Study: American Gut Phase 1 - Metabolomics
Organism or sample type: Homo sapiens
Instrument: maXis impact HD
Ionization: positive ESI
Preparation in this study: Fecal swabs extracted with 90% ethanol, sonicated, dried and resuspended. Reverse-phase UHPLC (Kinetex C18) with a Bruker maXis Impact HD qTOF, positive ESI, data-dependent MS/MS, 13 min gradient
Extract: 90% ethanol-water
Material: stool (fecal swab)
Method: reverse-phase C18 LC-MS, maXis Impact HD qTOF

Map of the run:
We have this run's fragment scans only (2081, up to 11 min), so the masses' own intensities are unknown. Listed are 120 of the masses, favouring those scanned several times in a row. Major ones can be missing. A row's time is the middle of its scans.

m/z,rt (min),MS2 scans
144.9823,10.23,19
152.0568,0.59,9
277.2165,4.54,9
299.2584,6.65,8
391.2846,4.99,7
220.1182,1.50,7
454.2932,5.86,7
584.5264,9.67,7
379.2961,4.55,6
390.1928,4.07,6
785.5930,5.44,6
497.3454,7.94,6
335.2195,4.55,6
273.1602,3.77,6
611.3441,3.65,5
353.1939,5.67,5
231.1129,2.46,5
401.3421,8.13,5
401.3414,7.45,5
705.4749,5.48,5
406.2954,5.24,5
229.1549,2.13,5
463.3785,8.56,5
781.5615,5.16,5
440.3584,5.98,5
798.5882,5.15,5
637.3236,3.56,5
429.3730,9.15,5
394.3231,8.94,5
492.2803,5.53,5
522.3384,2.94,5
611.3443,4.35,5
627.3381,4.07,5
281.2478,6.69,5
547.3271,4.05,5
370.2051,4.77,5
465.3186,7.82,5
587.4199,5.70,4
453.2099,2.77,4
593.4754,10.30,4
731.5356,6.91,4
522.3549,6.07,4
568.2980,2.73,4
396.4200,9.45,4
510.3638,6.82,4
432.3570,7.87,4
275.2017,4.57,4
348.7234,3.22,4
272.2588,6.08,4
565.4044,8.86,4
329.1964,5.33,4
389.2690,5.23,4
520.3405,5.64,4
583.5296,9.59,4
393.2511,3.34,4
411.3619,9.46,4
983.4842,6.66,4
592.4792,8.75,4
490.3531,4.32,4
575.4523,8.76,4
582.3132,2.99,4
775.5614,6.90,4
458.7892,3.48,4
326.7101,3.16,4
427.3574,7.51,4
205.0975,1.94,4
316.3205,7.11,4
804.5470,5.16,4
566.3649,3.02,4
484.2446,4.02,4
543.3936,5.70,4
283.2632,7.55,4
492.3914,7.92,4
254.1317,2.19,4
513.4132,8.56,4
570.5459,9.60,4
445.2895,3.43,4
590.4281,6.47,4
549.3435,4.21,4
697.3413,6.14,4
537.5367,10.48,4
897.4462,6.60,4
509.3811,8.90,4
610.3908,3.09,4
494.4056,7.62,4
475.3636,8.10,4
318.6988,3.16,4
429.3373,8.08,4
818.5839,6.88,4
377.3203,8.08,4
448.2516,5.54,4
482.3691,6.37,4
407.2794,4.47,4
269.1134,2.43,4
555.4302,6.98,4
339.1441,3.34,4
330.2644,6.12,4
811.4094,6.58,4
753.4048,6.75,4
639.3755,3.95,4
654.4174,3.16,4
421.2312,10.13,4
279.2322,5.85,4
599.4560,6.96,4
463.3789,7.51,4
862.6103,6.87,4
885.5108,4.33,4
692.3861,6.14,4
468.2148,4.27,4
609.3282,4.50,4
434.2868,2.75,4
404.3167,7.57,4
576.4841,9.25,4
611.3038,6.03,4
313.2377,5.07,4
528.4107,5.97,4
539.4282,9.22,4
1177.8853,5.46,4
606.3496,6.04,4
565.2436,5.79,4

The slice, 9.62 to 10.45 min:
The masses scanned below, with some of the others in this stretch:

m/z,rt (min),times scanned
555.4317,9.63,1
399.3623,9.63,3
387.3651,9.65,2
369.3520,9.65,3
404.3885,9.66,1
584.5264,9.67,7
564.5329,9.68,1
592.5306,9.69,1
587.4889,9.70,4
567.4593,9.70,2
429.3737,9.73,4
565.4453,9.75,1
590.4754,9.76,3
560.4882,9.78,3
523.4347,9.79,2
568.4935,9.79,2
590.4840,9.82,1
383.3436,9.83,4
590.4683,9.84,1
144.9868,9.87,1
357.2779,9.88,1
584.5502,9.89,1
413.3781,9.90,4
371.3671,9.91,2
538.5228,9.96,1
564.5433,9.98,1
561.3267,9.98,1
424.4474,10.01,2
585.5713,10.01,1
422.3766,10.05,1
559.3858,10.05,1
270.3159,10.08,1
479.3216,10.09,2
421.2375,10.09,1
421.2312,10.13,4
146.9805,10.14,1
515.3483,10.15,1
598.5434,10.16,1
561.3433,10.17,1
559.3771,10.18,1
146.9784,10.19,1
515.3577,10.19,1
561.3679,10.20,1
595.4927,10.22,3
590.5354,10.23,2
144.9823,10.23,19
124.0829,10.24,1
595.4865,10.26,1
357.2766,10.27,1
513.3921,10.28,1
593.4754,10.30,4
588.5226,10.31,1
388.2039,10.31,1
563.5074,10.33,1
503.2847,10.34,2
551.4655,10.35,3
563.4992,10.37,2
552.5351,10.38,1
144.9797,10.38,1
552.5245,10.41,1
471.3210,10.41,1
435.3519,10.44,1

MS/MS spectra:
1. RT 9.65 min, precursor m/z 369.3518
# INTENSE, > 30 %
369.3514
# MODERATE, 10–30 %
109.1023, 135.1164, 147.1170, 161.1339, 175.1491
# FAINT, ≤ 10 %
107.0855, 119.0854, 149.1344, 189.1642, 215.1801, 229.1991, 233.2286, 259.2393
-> The ion is C27H45+. Possibly formed in the source. Confidence 1.00.
Peaks:
107.0855 C8H11+
119.0854 C9H11+
135.1164 C10H15+
147.1170 C11H15+
175.1491 C13H19+
189.1642 C14H21+
215.1801 C16H23+
369.3514 precursor

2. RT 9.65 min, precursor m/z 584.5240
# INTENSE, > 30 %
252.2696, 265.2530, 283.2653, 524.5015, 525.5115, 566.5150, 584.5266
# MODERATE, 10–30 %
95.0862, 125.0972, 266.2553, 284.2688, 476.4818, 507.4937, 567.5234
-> Ion formula probably C35H70NO5+.

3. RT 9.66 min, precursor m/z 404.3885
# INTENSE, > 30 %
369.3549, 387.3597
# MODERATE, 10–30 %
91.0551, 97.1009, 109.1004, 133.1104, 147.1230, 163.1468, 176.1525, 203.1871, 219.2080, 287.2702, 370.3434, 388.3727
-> Ion formula probably C27H50NO+.

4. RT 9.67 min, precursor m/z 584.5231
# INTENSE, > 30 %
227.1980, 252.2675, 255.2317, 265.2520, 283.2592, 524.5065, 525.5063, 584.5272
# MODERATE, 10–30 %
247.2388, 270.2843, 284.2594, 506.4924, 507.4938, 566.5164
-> Ion formula probably C35H70NO5+. This scan alone may not settle the call.

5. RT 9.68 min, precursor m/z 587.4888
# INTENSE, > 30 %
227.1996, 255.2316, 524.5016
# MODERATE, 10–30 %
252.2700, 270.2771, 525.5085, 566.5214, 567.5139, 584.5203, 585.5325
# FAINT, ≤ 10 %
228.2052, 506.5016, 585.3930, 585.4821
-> C34H67O7+; most likely C34H66O7 as [M+H]+. No structure assigned.

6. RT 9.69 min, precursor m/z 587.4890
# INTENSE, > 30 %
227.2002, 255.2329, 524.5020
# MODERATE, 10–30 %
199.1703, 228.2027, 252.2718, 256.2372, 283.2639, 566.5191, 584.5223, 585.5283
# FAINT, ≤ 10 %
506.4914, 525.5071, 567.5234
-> C34H67O7+; most likely C34H66O7 as [M+H]+. No structure assigned. Confidence 0.82.
Chance of each structure for C34H66O7 [M+H]+:
CCCCCCCCCCCCCC(=O)OCCOCCOCCOCCOC(=O)CCCCCCCCCCC (in silico) 20%
not listed 80%
Peaks:
199.1703 C12H23O2+
227.2002 C14H27O2+
255.2329 C16H31O2+
283.2639 C18H35O2+

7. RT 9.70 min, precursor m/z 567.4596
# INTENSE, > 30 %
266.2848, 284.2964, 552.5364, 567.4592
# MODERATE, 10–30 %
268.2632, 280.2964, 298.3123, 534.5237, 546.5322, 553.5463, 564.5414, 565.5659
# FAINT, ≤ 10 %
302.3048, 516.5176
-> No confident match or formula.

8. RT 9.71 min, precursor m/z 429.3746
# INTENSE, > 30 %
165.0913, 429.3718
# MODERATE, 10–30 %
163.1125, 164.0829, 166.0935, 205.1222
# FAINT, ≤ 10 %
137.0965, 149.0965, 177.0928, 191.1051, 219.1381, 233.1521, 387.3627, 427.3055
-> Ion formula probably C29H49O2+. Confidence 0.69. Likely class: Prenol lipids.
Chance of each structure for C29H48O2 [M+H]+:
C=C(C)CCCC(C)CCCC(C)CCCC1(C)CCc2c(C)c(O)c(C)c(C)c2O1 24%
not listed 76%
Peaks:
137.0965 C9H13O+
149.0965 C10H13O+
163.1125 C11H15O+
164.0829 C10H12O2+•
165.0913 C10H13O2+
205.1222 C13H17O2+
219.1381 C14H19O2+
387.3627 C27H47O+ (C2H2O lost)
429.3718 precursor

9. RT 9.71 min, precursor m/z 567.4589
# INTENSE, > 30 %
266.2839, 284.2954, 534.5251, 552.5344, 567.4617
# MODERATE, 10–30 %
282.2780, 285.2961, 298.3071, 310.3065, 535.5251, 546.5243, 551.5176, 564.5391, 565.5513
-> Unassigned.

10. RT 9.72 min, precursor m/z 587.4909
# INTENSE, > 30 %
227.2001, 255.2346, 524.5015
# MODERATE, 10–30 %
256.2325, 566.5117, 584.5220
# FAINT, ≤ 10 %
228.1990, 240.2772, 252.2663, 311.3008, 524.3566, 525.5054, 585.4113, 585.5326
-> Ion formula probably C34H67O7+. This scan alone may not settle the call. Some main peaks are unassigned, so the spectrum may be mixed.

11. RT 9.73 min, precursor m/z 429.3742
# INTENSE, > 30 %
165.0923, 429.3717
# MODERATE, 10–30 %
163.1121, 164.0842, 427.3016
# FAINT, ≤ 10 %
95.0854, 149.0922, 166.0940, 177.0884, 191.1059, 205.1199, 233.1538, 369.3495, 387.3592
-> Ion formula probably C29H49O2+.

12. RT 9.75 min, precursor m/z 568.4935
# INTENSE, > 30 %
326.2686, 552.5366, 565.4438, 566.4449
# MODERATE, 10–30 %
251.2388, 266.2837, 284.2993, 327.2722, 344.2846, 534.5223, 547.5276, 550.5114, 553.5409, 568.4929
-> C34H66NO5+; most likely C34H65NO5 as [M+H]+. No structure assigned. Some main peaks are unassigned, so the spectrum may be mixed.

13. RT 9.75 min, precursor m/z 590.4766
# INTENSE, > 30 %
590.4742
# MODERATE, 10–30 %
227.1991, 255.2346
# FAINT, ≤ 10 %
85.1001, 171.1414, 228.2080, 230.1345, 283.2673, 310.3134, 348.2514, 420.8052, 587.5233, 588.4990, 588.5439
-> Elutes with scan 12, and together they fit one molecule, C34H65NO5, as [M+H]+ there and [M+Na]+ here. So this ion is probably C34H65NNaO5+.

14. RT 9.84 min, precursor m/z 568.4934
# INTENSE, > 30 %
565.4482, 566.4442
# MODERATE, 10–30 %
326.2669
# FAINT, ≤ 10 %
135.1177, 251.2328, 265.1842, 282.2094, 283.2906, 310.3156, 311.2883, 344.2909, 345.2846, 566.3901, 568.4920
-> The ion is C34H66NO5+. This scan alone may not settle the call. Some main peaks are unassigned, so the spectrum may be mixed.

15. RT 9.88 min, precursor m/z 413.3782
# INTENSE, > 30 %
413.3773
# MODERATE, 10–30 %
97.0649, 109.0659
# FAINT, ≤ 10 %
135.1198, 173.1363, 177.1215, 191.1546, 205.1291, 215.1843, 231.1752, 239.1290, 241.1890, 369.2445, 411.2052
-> The ion is C29H49O+.

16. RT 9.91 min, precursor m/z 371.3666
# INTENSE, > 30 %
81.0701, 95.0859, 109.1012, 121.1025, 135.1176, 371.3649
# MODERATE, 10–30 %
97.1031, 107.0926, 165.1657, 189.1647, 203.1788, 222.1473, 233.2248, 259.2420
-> Ranked ion formulas (unconfirmed): C27H47+ 0.35. Low-mass fragments fit 135.1176 C10H15+, 109.1012 C8H13+, 95.0859 C7H11+, 81.0701 C6H9+.

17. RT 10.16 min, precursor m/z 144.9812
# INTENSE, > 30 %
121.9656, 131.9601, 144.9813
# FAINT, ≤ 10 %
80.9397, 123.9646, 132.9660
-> Reads as inorganic or metal-containing ion. Confidence 0.80.

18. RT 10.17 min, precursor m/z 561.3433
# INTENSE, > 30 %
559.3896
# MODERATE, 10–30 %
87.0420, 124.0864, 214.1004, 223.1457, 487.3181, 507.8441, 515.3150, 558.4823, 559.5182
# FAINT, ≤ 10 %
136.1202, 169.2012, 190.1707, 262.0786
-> Low-mass fragments fit 124.0864 C6H10N3+.

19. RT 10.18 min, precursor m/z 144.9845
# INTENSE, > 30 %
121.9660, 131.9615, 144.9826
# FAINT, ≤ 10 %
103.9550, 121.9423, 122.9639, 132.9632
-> Reads as inorganic or metal-containing ion. This scan alone may not settle the call. Confidence 0.78.

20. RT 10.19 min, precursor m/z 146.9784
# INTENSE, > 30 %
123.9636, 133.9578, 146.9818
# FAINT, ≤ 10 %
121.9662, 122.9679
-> Reads as inorganic or metal-containing ion. Confidence 0.80.

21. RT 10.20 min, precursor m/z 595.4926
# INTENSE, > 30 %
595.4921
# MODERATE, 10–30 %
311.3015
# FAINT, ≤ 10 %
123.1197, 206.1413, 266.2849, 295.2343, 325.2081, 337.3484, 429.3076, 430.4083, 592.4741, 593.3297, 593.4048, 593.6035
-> Ion formula probably C36H67O6+. This scan alone may not settle the call.

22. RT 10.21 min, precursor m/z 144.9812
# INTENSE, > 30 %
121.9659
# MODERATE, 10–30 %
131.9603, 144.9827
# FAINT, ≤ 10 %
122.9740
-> Reads as inorganic or metal-containing ion. Confidence 0.80.

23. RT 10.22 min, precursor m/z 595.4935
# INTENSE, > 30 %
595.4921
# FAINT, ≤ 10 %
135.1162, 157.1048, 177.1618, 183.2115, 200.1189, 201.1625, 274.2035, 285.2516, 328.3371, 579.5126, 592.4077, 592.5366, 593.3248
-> Ion formula probably C36H67O6+. This scan alone may not settle the call.

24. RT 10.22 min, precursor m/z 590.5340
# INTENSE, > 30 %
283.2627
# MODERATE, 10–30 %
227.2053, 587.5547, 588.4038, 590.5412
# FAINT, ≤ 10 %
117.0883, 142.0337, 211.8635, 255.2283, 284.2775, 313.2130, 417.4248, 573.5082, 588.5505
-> Ranked ion formulas (unconfirmed): C34H72NO6+ 0.16.

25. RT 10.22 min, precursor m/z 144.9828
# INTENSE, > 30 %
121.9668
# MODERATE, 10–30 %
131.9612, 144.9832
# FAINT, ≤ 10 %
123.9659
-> Reads as inorganic or metal-containing ion. Confidence 0.80.

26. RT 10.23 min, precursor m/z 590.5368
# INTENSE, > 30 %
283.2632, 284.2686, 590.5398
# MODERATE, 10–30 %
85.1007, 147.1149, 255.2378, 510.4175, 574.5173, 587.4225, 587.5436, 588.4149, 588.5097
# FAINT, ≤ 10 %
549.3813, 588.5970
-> Low-mass fragments fit 85.1007 C6H13+.

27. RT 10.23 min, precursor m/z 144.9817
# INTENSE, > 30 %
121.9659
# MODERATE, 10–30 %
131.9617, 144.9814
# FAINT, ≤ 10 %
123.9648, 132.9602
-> Reads as inorganic or metal-containing ion. Confidence 0.80.

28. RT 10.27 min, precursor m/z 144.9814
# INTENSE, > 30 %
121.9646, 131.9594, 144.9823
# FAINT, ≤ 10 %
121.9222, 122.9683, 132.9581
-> Reads as inorganic or metal-containing ion. Confidence 0.80.

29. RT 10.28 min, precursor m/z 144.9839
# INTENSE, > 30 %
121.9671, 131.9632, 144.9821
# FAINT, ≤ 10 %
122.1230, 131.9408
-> Ion formula probably C5H2N2NaS+. This scan alone may not settle the call. Some main peaks are unassigned, so the spectrum may be mixed.

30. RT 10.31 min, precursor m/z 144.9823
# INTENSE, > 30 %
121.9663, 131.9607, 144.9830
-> Reads as inorganic or metal-containing ion. Confidence 0.80.

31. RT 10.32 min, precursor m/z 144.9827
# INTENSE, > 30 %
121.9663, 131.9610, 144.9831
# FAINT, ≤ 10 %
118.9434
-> Ion formula probably C5H2N2NaS+. This scan alone may not settle the call. Some main peaks are unassigned, so the spectrum may be mixed.

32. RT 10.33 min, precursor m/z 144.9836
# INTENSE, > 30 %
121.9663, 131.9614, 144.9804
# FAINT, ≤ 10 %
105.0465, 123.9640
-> Ion formula probably C5H2N2NaS+. This scan alone may not settle the call. Some main peaks are unassigned, so the spectrum may be mixed.

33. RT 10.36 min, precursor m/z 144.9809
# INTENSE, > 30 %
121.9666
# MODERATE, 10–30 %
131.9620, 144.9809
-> Reads as inorganic or metal-containing ion. Confidence 0.80.

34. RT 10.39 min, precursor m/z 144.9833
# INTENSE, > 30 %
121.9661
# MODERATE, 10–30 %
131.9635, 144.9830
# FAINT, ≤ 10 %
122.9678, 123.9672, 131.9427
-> Reads as inorganic or metal-containing ion. Confidence 0.80.

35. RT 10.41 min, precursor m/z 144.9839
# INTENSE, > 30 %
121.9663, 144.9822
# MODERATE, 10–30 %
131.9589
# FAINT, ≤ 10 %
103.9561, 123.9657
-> Reads as inorganic or metal-containing ion. Confidence 0.80.

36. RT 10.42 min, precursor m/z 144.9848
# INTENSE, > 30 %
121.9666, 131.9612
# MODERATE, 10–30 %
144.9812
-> Reads as inorganic or metal-containing ion. This scan alone may not settle the call. Confidence 0.78.

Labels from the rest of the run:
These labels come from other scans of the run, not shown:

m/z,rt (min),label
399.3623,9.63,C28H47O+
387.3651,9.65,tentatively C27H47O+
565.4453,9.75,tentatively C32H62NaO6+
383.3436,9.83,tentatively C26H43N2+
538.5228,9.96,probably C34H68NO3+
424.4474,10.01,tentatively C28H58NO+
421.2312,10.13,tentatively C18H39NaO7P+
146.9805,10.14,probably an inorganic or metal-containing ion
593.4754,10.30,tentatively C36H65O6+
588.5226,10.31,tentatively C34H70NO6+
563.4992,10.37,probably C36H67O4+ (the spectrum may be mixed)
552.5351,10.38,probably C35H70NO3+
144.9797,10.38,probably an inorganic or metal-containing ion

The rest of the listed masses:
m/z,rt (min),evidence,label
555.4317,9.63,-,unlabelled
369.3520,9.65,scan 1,C27H45+
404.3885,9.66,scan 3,tentatively C27H50NO+
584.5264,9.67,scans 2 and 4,tentatively C35H70NO5+
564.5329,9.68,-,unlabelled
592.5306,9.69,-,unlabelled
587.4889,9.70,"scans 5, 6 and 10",probably C34H66O7 [M+H]+
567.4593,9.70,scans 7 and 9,unlabelled
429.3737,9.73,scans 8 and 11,tentatively C29H49O2+
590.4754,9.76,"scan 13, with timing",probably [M+Na]+ of the molecule that gives 568.4935 (C34H65NO5)
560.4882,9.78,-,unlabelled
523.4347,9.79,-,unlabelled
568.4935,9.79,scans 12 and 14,probably C34H65NO5 [M+H]+ (the spectrum may be mixed)
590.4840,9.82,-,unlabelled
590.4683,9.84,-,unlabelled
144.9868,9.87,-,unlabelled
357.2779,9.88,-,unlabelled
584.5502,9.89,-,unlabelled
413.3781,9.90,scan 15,probably C29H49O+
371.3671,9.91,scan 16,unlabelled
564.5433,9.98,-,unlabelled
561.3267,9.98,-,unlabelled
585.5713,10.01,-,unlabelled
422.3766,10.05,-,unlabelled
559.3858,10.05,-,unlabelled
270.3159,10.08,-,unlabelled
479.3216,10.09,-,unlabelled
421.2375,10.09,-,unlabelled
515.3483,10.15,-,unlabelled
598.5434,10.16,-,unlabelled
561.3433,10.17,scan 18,unlabelled
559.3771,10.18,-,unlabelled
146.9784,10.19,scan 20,probably an inorganic or metal-containing ion
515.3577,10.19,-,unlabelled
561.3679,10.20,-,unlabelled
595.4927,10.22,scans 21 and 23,tentatively C36H67O6+
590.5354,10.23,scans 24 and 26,unlabelled
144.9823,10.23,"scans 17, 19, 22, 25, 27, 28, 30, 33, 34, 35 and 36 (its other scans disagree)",probably an inorganic or metal-containing ion
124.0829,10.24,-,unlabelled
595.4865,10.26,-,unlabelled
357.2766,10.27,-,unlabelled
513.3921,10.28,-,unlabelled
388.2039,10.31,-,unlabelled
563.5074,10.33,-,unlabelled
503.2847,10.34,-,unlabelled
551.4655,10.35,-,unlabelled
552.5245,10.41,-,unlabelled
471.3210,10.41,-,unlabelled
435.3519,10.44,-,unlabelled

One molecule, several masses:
- At 9.79 min, 2 masses probably come from one molecule, C34H65NO5: 568.4935 [M+H]+ and 590.4754 [M+Na]+.